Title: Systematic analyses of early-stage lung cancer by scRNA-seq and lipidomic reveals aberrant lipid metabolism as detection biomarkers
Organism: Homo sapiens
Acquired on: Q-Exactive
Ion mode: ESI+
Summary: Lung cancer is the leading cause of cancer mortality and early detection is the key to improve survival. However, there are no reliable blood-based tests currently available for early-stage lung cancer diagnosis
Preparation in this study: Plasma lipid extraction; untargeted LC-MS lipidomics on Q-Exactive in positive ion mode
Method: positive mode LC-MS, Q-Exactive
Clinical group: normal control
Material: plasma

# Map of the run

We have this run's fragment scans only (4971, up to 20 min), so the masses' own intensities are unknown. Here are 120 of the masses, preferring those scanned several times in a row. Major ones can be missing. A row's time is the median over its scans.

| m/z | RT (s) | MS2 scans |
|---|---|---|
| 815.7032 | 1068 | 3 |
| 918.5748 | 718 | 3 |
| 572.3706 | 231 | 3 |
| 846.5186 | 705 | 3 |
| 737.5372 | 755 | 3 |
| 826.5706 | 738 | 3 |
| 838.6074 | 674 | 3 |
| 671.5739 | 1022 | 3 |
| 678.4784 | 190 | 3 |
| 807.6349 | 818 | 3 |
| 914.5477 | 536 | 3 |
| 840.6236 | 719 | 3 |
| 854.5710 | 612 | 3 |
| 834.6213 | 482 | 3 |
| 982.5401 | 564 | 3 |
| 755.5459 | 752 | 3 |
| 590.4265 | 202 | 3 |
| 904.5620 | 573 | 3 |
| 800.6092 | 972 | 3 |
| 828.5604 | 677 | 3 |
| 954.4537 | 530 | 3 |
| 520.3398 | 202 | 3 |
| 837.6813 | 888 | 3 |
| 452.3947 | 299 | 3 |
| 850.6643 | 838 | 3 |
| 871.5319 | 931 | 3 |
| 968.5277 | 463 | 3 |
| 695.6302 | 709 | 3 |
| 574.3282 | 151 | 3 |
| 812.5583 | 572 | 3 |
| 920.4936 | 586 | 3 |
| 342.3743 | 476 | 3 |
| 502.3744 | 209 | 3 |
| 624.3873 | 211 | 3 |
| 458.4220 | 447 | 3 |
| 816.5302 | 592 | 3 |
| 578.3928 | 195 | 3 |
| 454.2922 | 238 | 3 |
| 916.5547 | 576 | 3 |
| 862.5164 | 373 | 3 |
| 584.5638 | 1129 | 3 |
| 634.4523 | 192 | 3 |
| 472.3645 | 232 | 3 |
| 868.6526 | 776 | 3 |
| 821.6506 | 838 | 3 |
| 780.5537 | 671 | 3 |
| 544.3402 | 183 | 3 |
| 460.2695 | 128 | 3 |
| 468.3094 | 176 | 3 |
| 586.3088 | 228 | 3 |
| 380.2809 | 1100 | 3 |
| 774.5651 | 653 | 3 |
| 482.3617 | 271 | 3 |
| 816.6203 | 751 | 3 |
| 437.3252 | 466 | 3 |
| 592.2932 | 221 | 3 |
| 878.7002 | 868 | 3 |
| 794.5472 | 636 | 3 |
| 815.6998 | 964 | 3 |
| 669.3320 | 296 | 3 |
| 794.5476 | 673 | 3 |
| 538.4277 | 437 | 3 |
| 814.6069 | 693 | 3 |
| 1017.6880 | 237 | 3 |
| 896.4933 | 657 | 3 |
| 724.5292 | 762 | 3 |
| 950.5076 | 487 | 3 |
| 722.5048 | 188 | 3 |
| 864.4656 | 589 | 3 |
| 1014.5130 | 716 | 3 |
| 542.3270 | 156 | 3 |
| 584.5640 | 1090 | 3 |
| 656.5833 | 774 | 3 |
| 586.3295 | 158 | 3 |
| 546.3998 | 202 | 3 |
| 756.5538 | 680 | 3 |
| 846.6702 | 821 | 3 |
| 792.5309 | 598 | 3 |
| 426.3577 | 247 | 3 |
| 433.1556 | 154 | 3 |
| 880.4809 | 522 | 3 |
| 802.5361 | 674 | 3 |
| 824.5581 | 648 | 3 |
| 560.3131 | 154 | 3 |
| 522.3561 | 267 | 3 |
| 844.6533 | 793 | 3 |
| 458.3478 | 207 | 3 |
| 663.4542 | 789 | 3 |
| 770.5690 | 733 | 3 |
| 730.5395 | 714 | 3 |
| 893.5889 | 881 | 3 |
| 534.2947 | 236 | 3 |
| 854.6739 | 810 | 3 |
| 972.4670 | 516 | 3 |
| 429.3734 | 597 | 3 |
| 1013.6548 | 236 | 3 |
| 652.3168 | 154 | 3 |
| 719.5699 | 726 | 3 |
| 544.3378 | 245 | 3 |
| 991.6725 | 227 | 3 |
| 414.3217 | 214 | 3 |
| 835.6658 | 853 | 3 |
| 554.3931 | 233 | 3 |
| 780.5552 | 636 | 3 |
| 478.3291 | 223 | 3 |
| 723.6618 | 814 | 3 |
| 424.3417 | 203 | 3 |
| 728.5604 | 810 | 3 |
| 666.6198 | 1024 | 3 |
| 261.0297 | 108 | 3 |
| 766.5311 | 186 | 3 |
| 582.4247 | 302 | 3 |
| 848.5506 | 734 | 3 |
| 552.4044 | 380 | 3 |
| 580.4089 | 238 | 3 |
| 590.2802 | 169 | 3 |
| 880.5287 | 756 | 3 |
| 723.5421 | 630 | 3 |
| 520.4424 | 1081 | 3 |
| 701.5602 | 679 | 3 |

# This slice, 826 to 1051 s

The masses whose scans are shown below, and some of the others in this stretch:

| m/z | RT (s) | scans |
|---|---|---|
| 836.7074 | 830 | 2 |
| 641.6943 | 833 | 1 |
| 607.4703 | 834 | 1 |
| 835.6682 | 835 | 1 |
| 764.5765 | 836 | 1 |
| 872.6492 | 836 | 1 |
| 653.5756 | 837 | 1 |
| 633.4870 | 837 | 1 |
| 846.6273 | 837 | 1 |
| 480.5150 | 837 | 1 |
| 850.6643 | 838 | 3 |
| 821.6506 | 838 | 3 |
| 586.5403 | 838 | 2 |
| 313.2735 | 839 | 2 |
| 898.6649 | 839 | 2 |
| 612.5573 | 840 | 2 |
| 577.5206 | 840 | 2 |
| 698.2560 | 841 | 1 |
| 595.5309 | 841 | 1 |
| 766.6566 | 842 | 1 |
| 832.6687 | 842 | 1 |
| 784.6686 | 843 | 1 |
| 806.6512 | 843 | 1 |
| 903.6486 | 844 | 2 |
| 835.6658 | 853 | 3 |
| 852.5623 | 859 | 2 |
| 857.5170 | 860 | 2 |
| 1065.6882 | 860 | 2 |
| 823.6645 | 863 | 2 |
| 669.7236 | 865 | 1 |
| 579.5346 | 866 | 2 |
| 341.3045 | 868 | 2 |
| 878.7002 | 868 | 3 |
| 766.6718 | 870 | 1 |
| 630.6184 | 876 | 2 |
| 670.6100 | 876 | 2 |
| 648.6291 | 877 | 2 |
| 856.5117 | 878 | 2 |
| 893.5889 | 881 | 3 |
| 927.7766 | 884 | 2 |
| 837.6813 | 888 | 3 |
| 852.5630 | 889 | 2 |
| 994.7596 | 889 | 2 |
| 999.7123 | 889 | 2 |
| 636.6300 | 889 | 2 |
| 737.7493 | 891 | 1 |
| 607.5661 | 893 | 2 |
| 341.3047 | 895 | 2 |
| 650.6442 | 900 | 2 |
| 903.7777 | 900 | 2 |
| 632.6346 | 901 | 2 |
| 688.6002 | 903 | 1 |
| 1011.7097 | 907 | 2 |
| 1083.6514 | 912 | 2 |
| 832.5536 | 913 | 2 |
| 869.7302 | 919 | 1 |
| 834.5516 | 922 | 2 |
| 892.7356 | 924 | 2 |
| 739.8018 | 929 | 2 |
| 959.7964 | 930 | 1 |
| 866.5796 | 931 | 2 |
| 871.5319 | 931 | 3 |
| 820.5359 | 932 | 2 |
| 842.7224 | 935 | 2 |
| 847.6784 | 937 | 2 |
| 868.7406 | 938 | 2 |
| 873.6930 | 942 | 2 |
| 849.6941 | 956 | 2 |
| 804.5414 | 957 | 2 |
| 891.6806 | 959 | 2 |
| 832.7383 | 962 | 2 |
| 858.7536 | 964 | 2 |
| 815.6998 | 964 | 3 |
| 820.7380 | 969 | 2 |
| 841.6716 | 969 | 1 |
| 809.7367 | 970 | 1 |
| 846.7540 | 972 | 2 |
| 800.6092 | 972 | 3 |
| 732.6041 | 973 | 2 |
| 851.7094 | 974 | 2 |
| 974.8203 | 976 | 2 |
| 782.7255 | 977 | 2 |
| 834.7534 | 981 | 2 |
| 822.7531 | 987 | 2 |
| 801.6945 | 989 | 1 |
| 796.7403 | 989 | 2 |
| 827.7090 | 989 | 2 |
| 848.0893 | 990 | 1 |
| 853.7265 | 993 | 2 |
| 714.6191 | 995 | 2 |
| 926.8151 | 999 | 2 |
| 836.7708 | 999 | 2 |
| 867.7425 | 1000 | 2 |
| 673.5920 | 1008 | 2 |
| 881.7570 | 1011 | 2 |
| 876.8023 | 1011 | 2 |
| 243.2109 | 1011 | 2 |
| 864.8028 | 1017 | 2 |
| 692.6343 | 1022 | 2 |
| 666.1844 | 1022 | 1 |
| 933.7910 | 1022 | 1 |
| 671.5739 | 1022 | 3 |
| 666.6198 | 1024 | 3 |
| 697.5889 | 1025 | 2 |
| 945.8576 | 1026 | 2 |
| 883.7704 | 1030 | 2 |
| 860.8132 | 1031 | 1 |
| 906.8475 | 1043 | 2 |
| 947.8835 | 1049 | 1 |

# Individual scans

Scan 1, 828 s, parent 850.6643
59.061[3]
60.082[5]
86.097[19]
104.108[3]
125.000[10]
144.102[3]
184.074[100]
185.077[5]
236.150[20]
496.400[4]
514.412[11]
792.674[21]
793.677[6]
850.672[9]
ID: [M+H]+ of PC O-42:5, C50H92NO7P (rule-based lipid annotation).
Fragment ions: 60.082: C3H10N+; 86.097: C5H12N+; 125.000: C2H6O4P+; 184.074: C5H15NO4P+; 850.672: precursor

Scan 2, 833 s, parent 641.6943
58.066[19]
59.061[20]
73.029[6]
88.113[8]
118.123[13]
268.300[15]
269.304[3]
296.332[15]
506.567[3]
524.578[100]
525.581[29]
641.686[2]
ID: By mass alone: 118.123 C6H16NO+, 88.113 C5H14N+, 73.029 C3H5O2+, 59.061 C2H7N2+, 58.066 C3H8N+.

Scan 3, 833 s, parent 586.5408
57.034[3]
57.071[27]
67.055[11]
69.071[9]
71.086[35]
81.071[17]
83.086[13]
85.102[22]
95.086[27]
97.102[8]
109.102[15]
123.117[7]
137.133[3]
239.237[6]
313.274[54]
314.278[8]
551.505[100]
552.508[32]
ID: DG 16:0_16:0, C35H68O5, [M+NH4]+; diacylglycerol by its class-specific fragments.
Fragment ions: 57.071: C4H9+; 67.055: C5H7+; 69.071: C5H9+; 71.086: C5H11+; 81.071: C6H9+; 83.086: C6H11+; 85.102: C6H13+; 95.086: C7H11+; 97.102: C7H13+; 109.102: C8H13+; 123.117: C9H15+; 239.237: C16H31O+; 313.274: C19H37O3+; 551.505: C35H67O4+ (loss of H2O + NH3)

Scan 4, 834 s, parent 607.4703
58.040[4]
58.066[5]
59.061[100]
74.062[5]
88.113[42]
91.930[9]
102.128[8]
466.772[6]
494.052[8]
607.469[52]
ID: Comes out with scan 3, and together they fit one molecule, C35H68O5, as [M+NH4]+ there and [M+K]+ here. That would make the ion C35H68KO5+.

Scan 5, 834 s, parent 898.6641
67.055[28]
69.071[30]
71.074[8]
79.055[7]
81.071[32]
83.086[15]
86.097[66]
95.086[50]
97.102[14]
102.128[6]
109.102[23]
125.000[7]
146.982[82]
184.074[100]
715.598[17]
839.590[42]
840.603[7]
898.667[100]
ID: By mass alone: 109.102 C8H13+, 102.128 C6H16N+, 97.102 C7H13+, 95.086 C7H11+, 86.097 C5H12N+, 83.086 C6H11+, 81.071 C6H9+, 79.055 C6H7+, 69.071 C5H9+, 67.055 C5H7+.

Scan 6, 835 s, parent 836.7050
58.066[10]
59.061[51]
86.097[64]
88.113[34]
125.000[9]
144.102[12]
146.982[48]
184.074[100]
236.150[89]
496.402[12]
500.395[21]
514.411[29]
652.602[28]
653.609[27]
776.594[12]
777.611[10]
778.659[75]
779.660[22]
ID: By mass alone: 88.113 C5H14N+, 86.097 C5H12N+, 59.061 C2H7N2+, 58.066 C3H8N+.

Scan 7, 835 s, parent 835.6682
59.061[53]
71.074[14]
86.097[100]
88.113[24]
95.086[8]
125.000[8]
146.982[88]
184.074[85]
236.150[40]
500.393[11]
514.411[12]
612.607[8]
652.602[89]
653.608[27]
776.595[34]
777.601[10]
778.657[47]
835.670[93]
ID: Probably SM 42:2;O2, C47H93N2O6P, as [M+Na]+. (p = 0.88).
Fragment ions: 59.061: C2H7N2+; 86.097: C5H12N+; 88.113: C5H14N+; 95.086: C7H11+; 776.595: C44H84NNaO6P+ (loss of C3H9N); 778.657: C47H89NO5P+; 835.670: precursor

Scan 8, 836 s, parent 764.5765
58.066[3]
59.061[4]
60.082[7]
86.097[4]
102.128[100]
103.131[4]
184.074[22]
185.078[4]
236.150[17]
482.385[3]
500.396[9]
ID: By mass alone: 102.128 C6H16N+, 60.082 C3H10N+.

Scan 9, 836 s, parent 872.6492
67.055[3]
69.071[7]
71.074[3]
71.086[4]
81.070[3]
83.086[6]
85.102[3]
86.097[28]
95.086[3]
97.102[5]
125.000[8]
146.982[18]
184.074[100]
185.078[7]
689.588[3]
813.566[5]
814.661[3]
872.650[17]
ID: Appears at about the same time as scan 1, and the two masses fit one molecule, C50H92NO7P, as [M+H]+ there and [M+Na]+ here. That would make the ion C50H92NNaO7P+.
Fragment ions: 69.071: C5H9+; 71.086: C5H11+; 83.086: C6H11+; 86.097: C5H12N+; 97.102: C7H13+; 146.982: C2H5NaO4P+; 872.650: precursor

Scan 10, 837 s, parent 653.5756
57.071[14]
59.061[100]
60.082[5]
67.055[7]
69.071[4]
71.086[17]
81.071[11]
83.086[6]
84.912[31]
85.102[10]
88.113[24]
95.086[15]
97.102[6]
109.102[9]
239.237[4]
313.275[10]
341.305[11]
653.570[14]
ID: Best ion formula, uncertain: C40H77O6+. Much of the strong signal is not assigned to this ion.

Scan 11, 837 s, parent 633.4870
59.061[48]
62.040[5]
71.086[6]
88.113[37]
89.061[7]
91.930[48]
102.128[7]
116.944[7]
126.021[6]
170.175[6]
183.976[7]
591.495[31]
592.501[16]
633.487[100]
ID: Ion formula C37H70KO5+; adduct and structure open. This ion alone may not settle the call.

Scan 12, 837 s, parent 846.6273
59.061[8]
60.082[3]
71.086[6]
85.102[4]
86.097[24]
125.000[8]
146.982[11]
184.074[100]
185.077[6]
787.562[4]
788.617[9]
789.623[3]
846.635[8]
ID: Probably PS 40:1, C46H88NO10P, as [M+H]+. A better scan would help confirm this. (p = 0.72).
Fragment ions: 71.086: C5H11+; 85.102: C6H13+; 86.097: C5H12N+; 125.000: C2H6O4P+; 184.074: C5H15NO4P+; 788.617: C44H87NO8P+ (loss of C2H2O2); 846.635: precursor

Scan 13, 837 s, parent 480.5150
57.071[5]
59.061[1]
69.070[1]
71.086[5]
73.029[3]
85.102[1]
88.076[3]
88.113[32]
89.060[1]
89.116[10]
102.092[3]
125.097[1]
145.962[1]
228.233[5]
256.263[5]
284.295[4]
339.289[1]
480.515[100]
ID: By mass alone: 88.113 C5H14N+, 88.076 C4H10NO+, 73.029 C3H5O2+, 71.086 C5H11+, 57.071 C4H9+.

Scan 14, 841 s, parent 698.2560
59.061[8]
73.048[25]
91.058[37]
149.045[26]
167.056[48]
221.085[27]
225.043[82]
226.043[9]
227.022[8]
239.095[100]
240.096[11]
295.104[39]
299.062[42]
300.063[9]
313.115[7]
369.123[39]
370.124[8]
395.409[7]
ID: Likely siloxane background ion. (p = 0.95)

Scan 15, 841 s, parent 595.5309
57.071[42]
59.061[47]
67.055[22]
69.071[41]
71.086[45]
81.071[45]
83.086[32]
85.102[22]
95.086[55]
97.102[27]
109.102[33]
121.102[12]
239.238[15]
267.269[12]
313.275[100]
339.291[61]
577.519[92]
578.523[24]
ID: Likely formula C37H70O5 ([M+H]+, ion C37H71O5+). (p = 1.00). Likely class: Glycerolipids.
Fragment ions: 57.071: C4H9+; 67.055: C5H7+; 69.071: C5H9+; 71.086: C5H11+; 81.071: C6H9+; 83.086: C6H11+; 85.102: C6H13+; 95.086: C7H11+; 97.102: C7H13+; 109.102: C8H13+; 121.102: C9H13+; 239.238: C16H31O+; 267.269: C18H35O+; 313.275: C19H37O3+; 339.291: C21H39O3+; 577.519: C37H69O4+ (loss of H2O)

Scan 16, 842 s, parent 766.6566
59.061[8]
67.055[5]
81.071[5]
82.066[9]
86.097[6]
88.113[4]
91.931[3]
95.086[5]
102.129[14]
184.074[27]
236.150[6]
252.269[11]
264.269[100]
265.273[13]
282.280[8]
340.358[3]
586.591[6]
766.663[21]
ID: Probably HexCer 40:1;O2, C46H89NO8, as [M+H-H2O]+. (p = 0.81).
Fragment ions: 67.055: C5H7+; 81.071: C6H9+; 82.066: C5H8N+; 86.097: C5H12N+; 88.113: C5H14N+; 95.086: C7H11+; 102.129: C6H16N+; 236.150: C10H22NO5+; 252.269: C17H34N+; 264.269: C18H34N+; 282.280: C18H36NO+; 766.663: precursor

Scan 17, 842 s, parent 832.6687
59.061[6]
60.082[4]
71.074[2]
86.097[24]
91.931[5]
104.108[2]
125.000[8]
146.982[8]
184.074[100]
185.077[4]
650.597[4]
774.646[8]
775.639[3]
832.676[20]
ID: By mass alone: 86.097 C5H12N+, 59.061 C2H7N2+.

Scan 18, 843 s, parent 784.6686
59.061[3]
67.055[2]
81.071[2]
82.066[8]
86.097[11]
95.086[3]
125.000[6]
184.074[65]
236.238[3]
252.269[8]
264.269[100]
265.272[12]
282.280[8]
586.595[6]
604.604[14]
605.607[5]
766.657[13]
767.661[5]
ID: Comes out with scan 16, and together they fit one molecule, C46H89NO8, as [M+H-H2O]+ there and [M+H]+ here. Fragments are those of a hexosylceramide. Mass fits HexCer 18:1;O2/22:0, C46H89NO8, as [M+H]+. Double-bond positions are not determined.
Fragment ions: 82.066: C5H8N+; 252.269: C17H34N+; 264.269: C18H34N+; 282.280: C18H36NO+; 586.595: C40H76NO+; 604.604: C40H78NO2+; 766.657: C46H88NO7+ (loss of H2O)

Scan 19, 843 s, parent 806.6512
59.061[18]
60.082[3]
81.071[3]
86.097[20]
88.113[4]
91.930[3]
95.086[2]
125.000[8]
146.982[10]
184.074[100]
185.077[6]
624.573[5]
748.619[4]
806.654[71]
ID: By mass alone: 86.097 C5H12N+, 59.061 C2H7N2+.

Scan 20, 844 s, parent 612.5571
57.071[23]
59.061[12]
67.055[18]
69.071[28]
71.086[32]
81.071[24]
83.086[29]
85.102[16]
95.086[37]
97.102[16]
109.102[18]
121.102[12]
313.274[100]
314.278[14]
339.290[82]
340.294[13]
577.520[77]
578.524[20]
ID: Comes out with scan 15, and the two masses fit one molecule, C37H70O5, as [M+H]+ there and [M+NH4]+ here. Fragments are those of a diacylglycerol. Mass fits DG 16:0_18:1, C37H70O5, as [M+NH4]+.
Fragment ions: 57.071: C4H9+; 67.055: C5H7+; 69.071: C5H9+; 71.086: C5H11+; 81.071: C6H9+; 83.086: C6H11+; 85.102: C6H13+; 95.086: C7H11+; 97.102: C7H13+; 109.102: C8H13+; 121.102: C9H13+; 313.274: C19H37O3+; 339.290: C21H39O3+; 577.520: C37H69O4+ (loss of H2O + NH3)

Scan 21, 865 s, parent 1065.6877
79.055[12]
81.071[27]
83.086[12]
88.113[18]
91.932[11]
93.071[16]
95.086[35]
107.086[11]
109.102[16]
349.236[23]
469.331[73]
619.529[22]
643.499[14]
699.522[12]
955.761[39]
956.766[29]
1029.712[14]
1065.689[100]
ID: Precursor loses HCl to 1029.712. By mass alone: 109.102 C8H13+, 107.086 C8H11+, 95.086 C7H11+, 93.071 C7H9+, 88.113 C5H14N+, 83.086 C6H11+, 81.071 C6H9+, 79.055 C6H7+.

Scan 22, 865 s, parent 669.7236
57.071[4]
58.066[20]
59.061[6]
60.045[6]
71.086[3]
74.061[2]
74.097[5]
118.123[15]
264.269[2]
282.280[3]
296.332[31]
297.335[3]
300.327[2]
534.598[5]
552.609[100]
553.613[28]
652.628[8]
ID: By mass alone: 118.123 C6H16NO+, 74.097 C4H12N+, 60.045 C2H6NO+, 59.061 C2H7N2+, 58.066 C3H8N+.

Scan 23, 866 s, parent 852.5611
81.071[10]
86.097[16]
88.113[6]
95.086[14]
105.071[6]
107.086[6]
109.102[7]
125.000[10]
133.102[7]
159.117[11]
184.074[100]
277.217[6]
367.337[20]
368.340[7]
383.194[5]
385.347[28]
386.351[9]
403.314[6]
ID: By mass alone: 133.102 C10H13+, 109.102 C8H13+, 107.086 C8H11+, 105.071 C8H9+, 95.086 C7H11+, 88.113 C5H14N+, 86.097 C5H12N+, 81.071 C6H9+.

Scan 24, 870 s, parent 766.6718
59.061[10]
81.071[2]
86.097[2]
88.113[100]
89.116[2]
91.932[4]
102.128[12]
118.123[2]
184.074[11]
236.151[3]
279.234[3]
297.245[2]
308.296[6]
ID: By mass alone: 102.128 C6H16N+, 88.113 C5H14N+, 59.061 C2H7N2+.

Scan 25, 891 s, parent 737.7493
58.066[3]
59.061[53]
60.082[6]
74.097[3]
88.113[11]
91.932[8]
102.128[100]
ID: Candidate ion formulas, none certain: C47H97N2O3+ 0.85. The first would be C47H96N2O3 as [M+H]+. If C47H97N2O3+: peaks explained: 102.128 C6H16N+, 88.113 C5H14N+, 60.082 C3H10N+, 59.061 C2H7N2+.

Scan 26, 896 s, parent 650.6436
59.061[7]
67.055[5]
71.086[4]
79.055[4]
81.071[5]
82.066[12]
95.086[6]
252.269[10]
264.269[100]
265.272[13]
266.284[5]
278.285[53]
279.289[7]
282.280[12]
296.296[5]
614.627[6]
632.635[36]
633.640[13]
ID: Cer 42:1;O2, C42H83NO3, [M+H]+; ceramide by its class-specific fragments.
Fragment ions: 67.055: C5H7+; 81.071: C6H9+; 82.066: C5H8N+; 95.086: C7H11+; 252.269: C17H34N+; 264.269: C18H34N+; 266.284: C18H36N+; 278.285: C19H36N+; 282.280: C18H36NO+; 296.296: C19H38NO+; 614.627: C42H80NO+ (loss of 2 H2O); 632.635: C42H82NO2+ (loss of H2O)

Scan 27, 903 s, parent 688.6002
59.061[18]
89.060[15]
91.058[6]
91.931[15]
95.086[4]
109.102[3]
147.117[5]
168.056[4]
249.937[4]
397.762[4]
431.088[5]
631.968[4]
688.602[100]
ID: Elutes with scan 26, and the two masses fit one molecule, C42H83NO3, as [M+H]+ there and [M+K]+ here. Without that clue: By mass alone: 109.102 C8H13+, 95.086 C7H11+, 89.060 C4H9O2+, 59.061 C2H7N2+.

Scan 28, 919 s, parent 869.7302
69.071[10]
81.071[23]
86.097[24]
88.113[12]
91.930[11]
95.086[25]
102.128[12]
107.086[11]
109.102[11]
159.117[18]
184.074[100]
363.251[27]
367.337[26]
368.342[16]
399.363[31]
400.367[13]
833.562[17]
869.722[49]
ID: By mass alone: 109.102 C8H13+, 107.086 C8H11+, 102.128 C6H16N+, 95.086 C7H11+, 88.113 C5H14N+, 86.097 C5H12N+, 81.071 C6H9+, 69.071 C5H9+.

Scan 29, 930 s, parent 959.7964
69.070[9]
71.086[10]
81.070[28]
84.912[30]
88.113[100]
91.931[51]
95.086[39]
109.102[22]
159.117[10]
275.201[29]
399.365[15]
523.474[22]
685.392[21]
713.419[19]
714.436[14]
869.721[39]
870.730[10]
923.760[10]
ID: By mass alone: 159.117 C12H15+, 109.102 C8H13+, 95.086 C7H11+, 88.113 C5H14N+, 81.070 C6H9+, 71.086 C5H11+, 69.070 C5H9+.

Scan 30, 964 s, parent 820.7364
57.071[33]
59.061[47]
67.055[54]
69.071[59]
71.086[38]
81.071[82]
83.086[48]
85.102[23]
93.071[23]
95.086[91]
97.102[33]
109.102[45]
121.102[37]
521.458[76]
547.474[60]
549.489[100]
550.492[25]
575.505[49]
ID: Lipid: TG 48:2 (C51H94O6, [M+NH4]+).
Fragment ions: 57.071: C4H9+; 67.055: C5H7+; 69.071: C5H9+; 71.086: C5H11+; 81.071: C6H9+; 83.086: C6H11+; 85.102: C6H13+; 93.071: C7H9+; 95.086: C7H11+; 97.102: C7H13+; 109.102: C8H13+; 121.102: C9H13+; 521.458: C33H61O4+; 547.474: C35H63O4+; 549.489: C35H65O4+; 575.505: C37H67O4+

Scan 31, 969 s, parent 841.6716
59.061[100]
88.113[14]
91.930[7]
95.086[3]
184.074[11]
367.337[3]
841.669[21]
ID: Comes out with scan 30, and the two masses fit one molecule, C51H94O6, as [M+NH4]+ there and [M+K]+ here. So this ion is probably C51H94KO6+.

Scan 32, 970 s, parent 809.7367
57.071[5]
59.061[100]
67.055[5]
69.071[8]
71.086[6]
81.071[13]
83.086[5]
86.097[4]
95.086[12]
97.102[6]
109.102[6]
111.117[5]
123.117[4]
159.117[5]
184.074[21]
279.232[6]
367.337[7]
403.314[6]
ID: Best ion formula, uncertain: C49H97N2O6+. This ion alone may not settle the call. (p = 0.66).
Fragment ions: 57.071: C4H9+; 59.061: C2H7N2+; 67.055: C5H7+; 69.071: C5H9+; 71.086: C5H11+; 81.071: C6H9+; 83.086: C6H11+; 95.086: C7H11+; 97.102: C7H13+; 109.102: C8H13+; 111.117: C8H15+; 123.117: C9H15+; 159.117: C12H15+; 279.232: C18H31O2+

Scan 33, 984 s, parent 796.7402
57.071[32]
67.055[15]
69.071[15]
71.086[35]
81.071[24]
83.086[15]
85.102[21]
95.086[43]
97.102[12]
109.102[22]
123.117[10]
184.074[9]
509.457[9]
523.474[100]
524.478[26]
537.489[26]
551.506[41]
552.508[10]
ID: Level 3: TG 46:0 | C49H94O6 | [M+NH4]+.
Fragment ions: 57.071: C4H9+; 67.055: C5H7+; 69.071: C5H9+; 71.086: C5H11+; 81.071: C6H9+; 83.086: C6H11+; 85.102: C6H13+; 95.086: C7H11+; 97.102: C7H13+; 109.102: C8H13+; 123.117: C9H15+; 509.457: C32H61O4+; 523.474: C33H63O4+; 537.489: C34H65O4+; 551.506: C35H67O4+

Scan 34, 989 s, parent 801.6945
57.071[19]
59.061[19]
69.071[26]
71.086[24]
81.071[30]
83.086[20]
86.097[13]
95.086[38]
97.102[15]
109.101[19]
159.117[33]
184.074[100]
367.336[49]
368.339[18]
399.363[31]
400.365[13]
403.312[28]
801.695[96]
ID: Elutes with scan 33, and together they fit one molecule, C49H94O6, as [M+NH4]+ there and [M+Na]+ here. Going by this scan only: By mass alone: 109.101 C8H13+, 97.102 C7H13+, 95.086 C7H11+, 86.097 C5H12N+, 83.086 C6H11+, 81.071 C6H9+, 71.086 C5H11+, 69.071 C5H9+, 59.061 C2H7N2+, 57.071 C4H9+.

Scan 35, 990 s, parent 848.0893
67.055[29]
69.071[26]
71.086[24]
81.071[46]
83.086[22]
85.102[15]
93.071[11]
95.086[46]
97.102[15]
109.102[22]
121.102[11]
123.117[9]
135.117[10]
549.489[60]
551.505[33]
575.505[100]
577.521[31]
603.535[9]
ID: By mass alone: 135.117 C10H15+, 123.117 C9H15+, 121.102 C9H13+, 109.102 C8H13+, 97.102 C7H13+, 95.086 C7H11+, 93.071 C7H9+, 85.102 C6H13+, 83.086 C6H11+, 81.071 C6H9+, 71.086 C5H11+, 69.071 C5H9+, 67.055 C5H7+.

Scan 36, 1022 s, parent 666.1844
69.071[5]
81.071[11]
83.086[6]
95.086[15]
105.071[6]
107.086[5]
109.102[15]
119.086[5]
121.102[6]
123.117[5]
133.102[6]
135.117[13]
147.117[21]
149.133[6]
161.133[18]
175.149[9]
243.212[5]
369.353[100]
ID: By mass alone: 135.117 C10H15+, 133.102 C10H13+, 123.117 C9H15+, 121.102 C9H13+, 119.086 C9H11+, 109.102 C8H13+, 107.086 C8H11+, 105.071 C8H9+, 95.086 C7H11+, 83.086 C6H11+, 81.071 C6H9+.

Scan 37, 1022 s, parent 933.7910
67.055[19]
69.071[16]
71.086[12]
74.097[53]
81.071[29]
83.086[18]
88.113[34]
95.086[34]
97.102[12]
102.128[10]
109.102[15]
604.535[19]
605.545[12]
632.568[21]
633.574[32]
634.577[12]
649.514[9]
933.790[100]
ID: Best ion formula, uncertain: C59H106NaO6+.

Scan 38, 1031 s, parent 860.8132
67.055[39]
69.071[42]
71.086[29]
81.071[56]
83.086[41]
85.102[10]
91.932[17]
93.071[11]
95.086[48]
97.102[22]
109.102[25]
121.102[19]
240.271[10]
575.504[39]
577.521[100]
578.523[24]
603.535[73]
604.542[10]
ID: Likely formula C55H102O5 ([M+NH4]+, ion C55H106NO5+). (p = 0.78).
Fragment ions: 67.055: C5H7+; 69.071: C5H9+; 71.086: C5H11+; 81.071: C6H9+; 83.086: C6H11+; 85.102: C6H13+; 93.071: C7H9+; 95.086: C7H11+; 97.102: C7H13+; 109.102: C8H13+; 121.102: C9H13+; 240.271: C16H34N+; 575.504: C37H67O4+; 577.521: C37H69O4+; 603.535: C39H71O4+

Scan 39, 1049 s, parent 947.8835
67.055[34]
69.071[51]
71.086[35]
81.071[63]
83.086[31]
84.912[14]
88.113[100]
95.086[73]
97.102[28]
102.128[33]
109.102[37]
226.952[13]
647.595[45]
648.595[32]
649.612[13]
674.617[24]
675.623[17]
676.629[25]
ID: Best ion formula, uncertain: C59H115N2O6+. This ion alone may not settle the call. (p = 0.58).
Fragment ions: 67.055: C5H7+; 69.071: C5H9+; 71.086: C5H11+; 81.071: C6H9+; 83.086: C6H11+; 88.113: C5H14N+; 95.086: C7H11+; 97.102: C7H13+; 102.128: C6H16N+; 109.102: C8H13+; 647.595: C37H79N2O6+; 648.595: C41H78NO4+; 649.612: C42H81O4+; 674.617: C43H80NO4+; 676.629: C43H82NO4+

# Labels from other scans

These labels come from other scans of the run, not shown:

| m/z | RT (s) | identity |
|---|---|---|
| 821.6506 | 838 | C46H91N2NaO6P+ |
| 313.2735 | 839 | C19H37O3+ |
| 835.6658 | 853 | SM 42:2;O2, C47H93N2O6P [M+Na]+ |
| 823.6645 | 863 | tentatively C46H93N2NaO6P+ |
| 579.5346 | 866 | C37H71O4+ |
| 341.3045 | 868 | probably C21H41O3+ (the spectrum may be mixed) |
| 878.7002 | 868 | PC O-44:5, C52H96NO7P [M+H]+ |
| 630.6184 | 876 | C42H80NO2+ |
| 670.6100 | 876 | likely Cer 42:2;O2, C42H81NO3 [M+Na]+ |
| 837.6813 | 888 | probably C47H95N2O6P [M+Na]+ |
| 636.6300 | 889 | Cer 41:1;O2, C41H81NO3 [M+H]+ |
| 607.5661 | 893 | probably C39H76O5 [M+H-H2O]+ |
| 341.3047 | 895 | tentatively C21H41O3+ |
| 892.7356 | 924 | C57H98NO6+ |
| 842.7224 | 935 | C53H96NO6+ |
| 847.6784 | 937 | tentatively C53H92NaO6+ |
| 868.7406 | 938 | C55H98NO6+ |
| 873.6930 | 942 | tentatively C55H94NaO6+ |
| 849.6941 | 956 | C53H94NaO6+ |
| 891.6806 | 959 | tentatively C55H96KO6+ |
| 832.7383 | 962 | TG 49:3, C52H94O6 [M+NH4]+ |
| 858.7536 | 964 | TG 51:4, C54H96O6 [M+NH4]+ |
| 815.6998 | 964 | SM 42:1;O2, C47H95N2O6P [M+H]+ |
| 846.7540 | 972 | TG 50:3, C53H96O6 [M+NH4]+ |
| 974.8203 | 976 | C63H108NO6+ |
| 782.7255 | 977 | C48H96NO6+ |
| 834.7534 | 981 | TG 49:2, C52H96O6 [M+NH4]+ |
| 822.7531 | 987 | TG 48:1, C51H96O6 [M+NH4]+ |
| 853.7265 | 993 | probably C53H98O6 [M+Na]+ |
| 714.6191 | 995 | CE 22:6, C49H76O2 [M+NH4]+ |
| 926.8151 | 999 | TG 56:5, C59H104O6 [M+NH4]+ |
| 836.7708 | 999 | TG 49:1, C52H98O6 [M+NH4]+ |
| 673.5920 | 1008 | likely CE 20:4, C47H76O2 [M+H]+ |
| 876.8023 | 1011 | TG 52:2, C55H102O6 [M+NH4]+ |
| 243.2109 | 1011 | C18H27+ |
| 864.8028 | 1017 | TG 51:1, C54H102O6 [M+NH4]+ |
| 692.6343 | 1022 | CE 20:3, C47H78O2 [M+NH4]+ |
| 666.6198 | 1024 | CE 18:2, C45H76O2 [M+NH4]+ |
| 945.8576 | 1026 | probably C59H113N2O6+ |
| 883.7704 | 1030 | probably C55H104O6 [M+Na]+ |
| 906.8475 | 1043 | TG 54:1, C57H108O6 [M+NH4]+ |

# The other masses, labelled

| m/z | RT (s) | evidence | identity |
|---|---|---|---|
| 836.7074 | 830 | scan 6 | unassigned |
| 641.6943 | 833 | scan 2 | unassigned |
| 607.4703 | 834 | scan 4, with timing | probably [M+K]+ of the molecule that gives 586.5403 (DG 16:0_16:0) |
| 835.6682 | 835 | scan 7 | likely SM 42:2;O2, C47H93N2O6P [M+Na]+ |
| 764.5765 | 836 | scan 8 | unassigned |
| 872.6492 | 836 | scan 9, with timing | probably [M+Na]+ of the molecule that gives 850.6643 (PC O-42:5) |
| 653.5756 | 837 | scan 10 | tentatively C40H77O6+ (the spectrum may be mixed) |
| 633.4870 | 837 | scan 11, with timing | probably [M+K]+ of the molecule that gives 612.5573 (DG 16:0_18:1) |
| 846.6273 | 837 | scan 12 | likely PS 40:1, C46H88NO10P [M+H]+ |
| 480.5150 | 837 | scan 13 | unassigned |
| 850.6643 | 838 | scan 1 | PC O-42:5, C50H92NO7P [M+H]+ |
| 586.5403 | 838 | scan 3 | DG 16:0_16:0, C35H68O5 [M+NH4]+ |
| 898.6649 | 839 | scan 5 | unassigned |
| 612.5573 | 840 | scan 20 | DG 16:0_18:1, C37H70O5 [M+NH4]+ |
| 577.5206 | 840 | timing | probably [M+H-H2O]+ of the molecule that gives 612.5573 (DG 16:0_18:1) |
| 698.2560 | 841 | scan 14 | probably a siloxane background ion |
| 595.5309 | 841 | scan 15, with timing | probably [M+H]+ of the molecule that gives 612.5573 (DG 16:0_18:1) |
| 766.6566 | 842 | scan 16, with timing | probably [M+H-H2O]+ of the molecule that gives 784.6686 (HexCer 18:1;O2/22:0) |
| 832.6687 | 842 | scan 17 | unassigned |
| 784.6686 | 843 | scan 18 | HexCer 18:1;O2/22:0, C46H89NO8 [M+H]+ |
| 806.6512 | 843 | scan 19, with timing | probably [M+Na]+ of the molecule that gives 784.6686 (HexCer 18:1;O2/22:0) |
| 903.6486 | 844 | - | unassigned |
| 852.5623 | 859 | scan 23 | unassigned |
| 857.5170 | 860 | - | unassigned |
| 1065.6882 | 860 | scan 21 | unassigned |
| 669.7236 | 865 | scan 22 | unassigned |
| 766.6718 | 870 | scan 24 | unassigned |
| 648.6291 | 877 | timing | probably [M+H]+ of the molecule that gives 670.6100 (likely Cer 42:2;O2) |
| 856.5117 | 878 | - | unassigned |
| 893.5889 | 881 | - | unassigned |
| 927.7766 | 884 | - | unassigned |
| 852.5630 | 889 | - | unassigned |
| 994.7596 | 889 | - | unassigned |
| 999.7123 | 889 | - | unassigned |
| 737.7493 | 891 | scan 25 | unassigned |
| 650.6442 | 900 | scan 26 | Cer 42:1;O2, C42H83NO3 [M+H]+ |
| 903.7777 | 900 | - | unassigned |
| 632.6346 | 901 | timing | probably [M+H-H2O]+ of the molecule that gives 650.6442 (Cer 42:1;O2) |
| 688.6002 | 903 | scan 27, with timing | probably [M+K]+ of the molecule that gives 650.6442 (Cer 42:1;O2) |
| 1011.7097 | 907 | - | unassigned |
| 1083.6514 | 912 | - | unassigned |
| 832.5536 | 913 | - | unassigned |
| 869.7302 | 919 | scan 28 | unassigned |
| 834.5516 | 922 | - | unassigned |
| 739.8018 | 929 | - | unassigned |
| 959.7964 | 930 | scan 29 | unassigned |
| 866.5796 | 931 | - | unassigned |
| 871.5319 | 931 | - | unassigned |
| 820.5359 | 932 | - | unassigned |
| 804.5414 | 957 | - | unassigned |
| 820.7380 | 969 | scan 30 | TG 48:2, C51H94O6 [M+NH4]+ |
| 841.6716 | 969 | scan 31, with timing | probably [M+K]+ of the molecule that gives 820.7380 (TG 48:2) |
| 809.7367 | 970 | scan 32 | tentatively C49H97N2O6+ |
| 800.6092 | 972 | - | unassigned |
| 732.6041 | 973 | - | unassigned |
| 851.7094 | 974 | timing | probably [M+Na]+ of the molecule that gives 846.7540 (TG 50:3) |
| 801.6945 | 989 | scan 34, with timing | probably [M+Na]+ of the molecule that gives 796.7403 (TG 46:0) |
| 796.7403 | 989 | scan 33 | TG 46:0, C49H94O6 [M+NH4]+ |
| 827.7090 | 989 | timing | probably [M+Na]+ of the molecule that gives 822.7531 (TG 48:1) |
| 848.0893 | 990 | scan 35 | unassigned |
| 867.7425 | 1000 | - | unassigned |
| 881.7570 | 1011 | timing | probably [M+Na]+ of the molecule that gives 876.8023 (TG 52:2) |
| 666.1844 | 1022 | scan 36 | unassigned |
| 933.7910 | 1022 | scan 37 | tentatively C59H106NaO6+ |
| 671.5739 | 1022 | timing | probably [M+Na]+ of the molecule that gives 666.6198 (CE 18:2) |
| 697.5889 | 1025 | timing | probably [M+Na]+ of the molecule that gives 692.6343 (CE 20:3) |
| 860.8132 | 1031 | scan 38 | probably C55H102O5 [M+NH4]+ |
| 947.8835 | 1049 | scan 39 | tentatively C59H115N2O6+ |

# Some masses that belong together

- At 838 s, 2 masses probably come from one molecule, PC O-42:5 (C50H92NO7P): 850.6643 [M+H]+ and 872.6492 [M+Na]+.
- At 838 s, 2 masses probably come from one molecule, DG 16:0_16:0 (C35H68O5): 586.5403 [M+NH4]+ and 607.4703 [M+K]+.
- At 840 s, 4 masses probably come from one molecule, DG 16:0_18:1 (C37H70O5): 612.5573 [M+NH4]+, 595.5309 [M+H]+, 633.4870 [M+K]+ and 577.5206 [M+H-H2O]+.
- At 843 s, 3 masses probably come from one molecule, HexCer 18:1;O2/22:0 (C46H89NO8): 784.6686 [M+H]+, 806.6512 [M+Na]+ and 766.6566 [M+H-H2O]+.
- At 876 s, 2 masses probably come from one molecule, likely Cer 42:2;O2 (C42H81NO3): 670.6100 [M+Na]+ and 648.6291 [M+H]+.
- At 900 s, 3 masses probably come from one molecule, Cer 42:1;O2 (C42H83NO3): 650.6442 [M+H]+, 688.6002 [M+K]+ and 632.6346 [M+H-H2O]+.
- At 969 s, 2 masses probably come from one molecule, TG 48:2 (C51H94O6): 820.7380 [M+NH4]+ and 841.6716 [M+K]+.
- At 972 s, 2 masses probably come from one molecule, TG 50:3 (C53H96O6): 846.7540 [M+NH4]+ and 851.7094 [M+Na]+.
- At 987 s, 2 masses probably come from one molecule, TG 48:1 (C51H96O6): 822.7531 [M+NH4]+ and 827.7090 [M+Na]+.
- At 989 s, 2 masses probably come from one molecule, TG 46:0 (C49H94O6): 796.7403 [M+NH4]+ and 801.6945 [M+Na]+.
- At 1011 s, 2 masses probably come from one molecule, TG 52:2 (C55H102O6): 876.8023 [M+NH4]+ and 881.7570 [M+Na]+.
- At 1022 s, 2 masses probably come from one molecule, CE 20:3 (C47H78O2): 692.6343 [M+NH4]+ and 697.5889 [M+Na]+.
- At 1024 s, 2 masses probably come from one molecule, CE 18:2 (C45H76O2): 666.6198 [M+NH4]+ and 671.5739 [M+Na]+.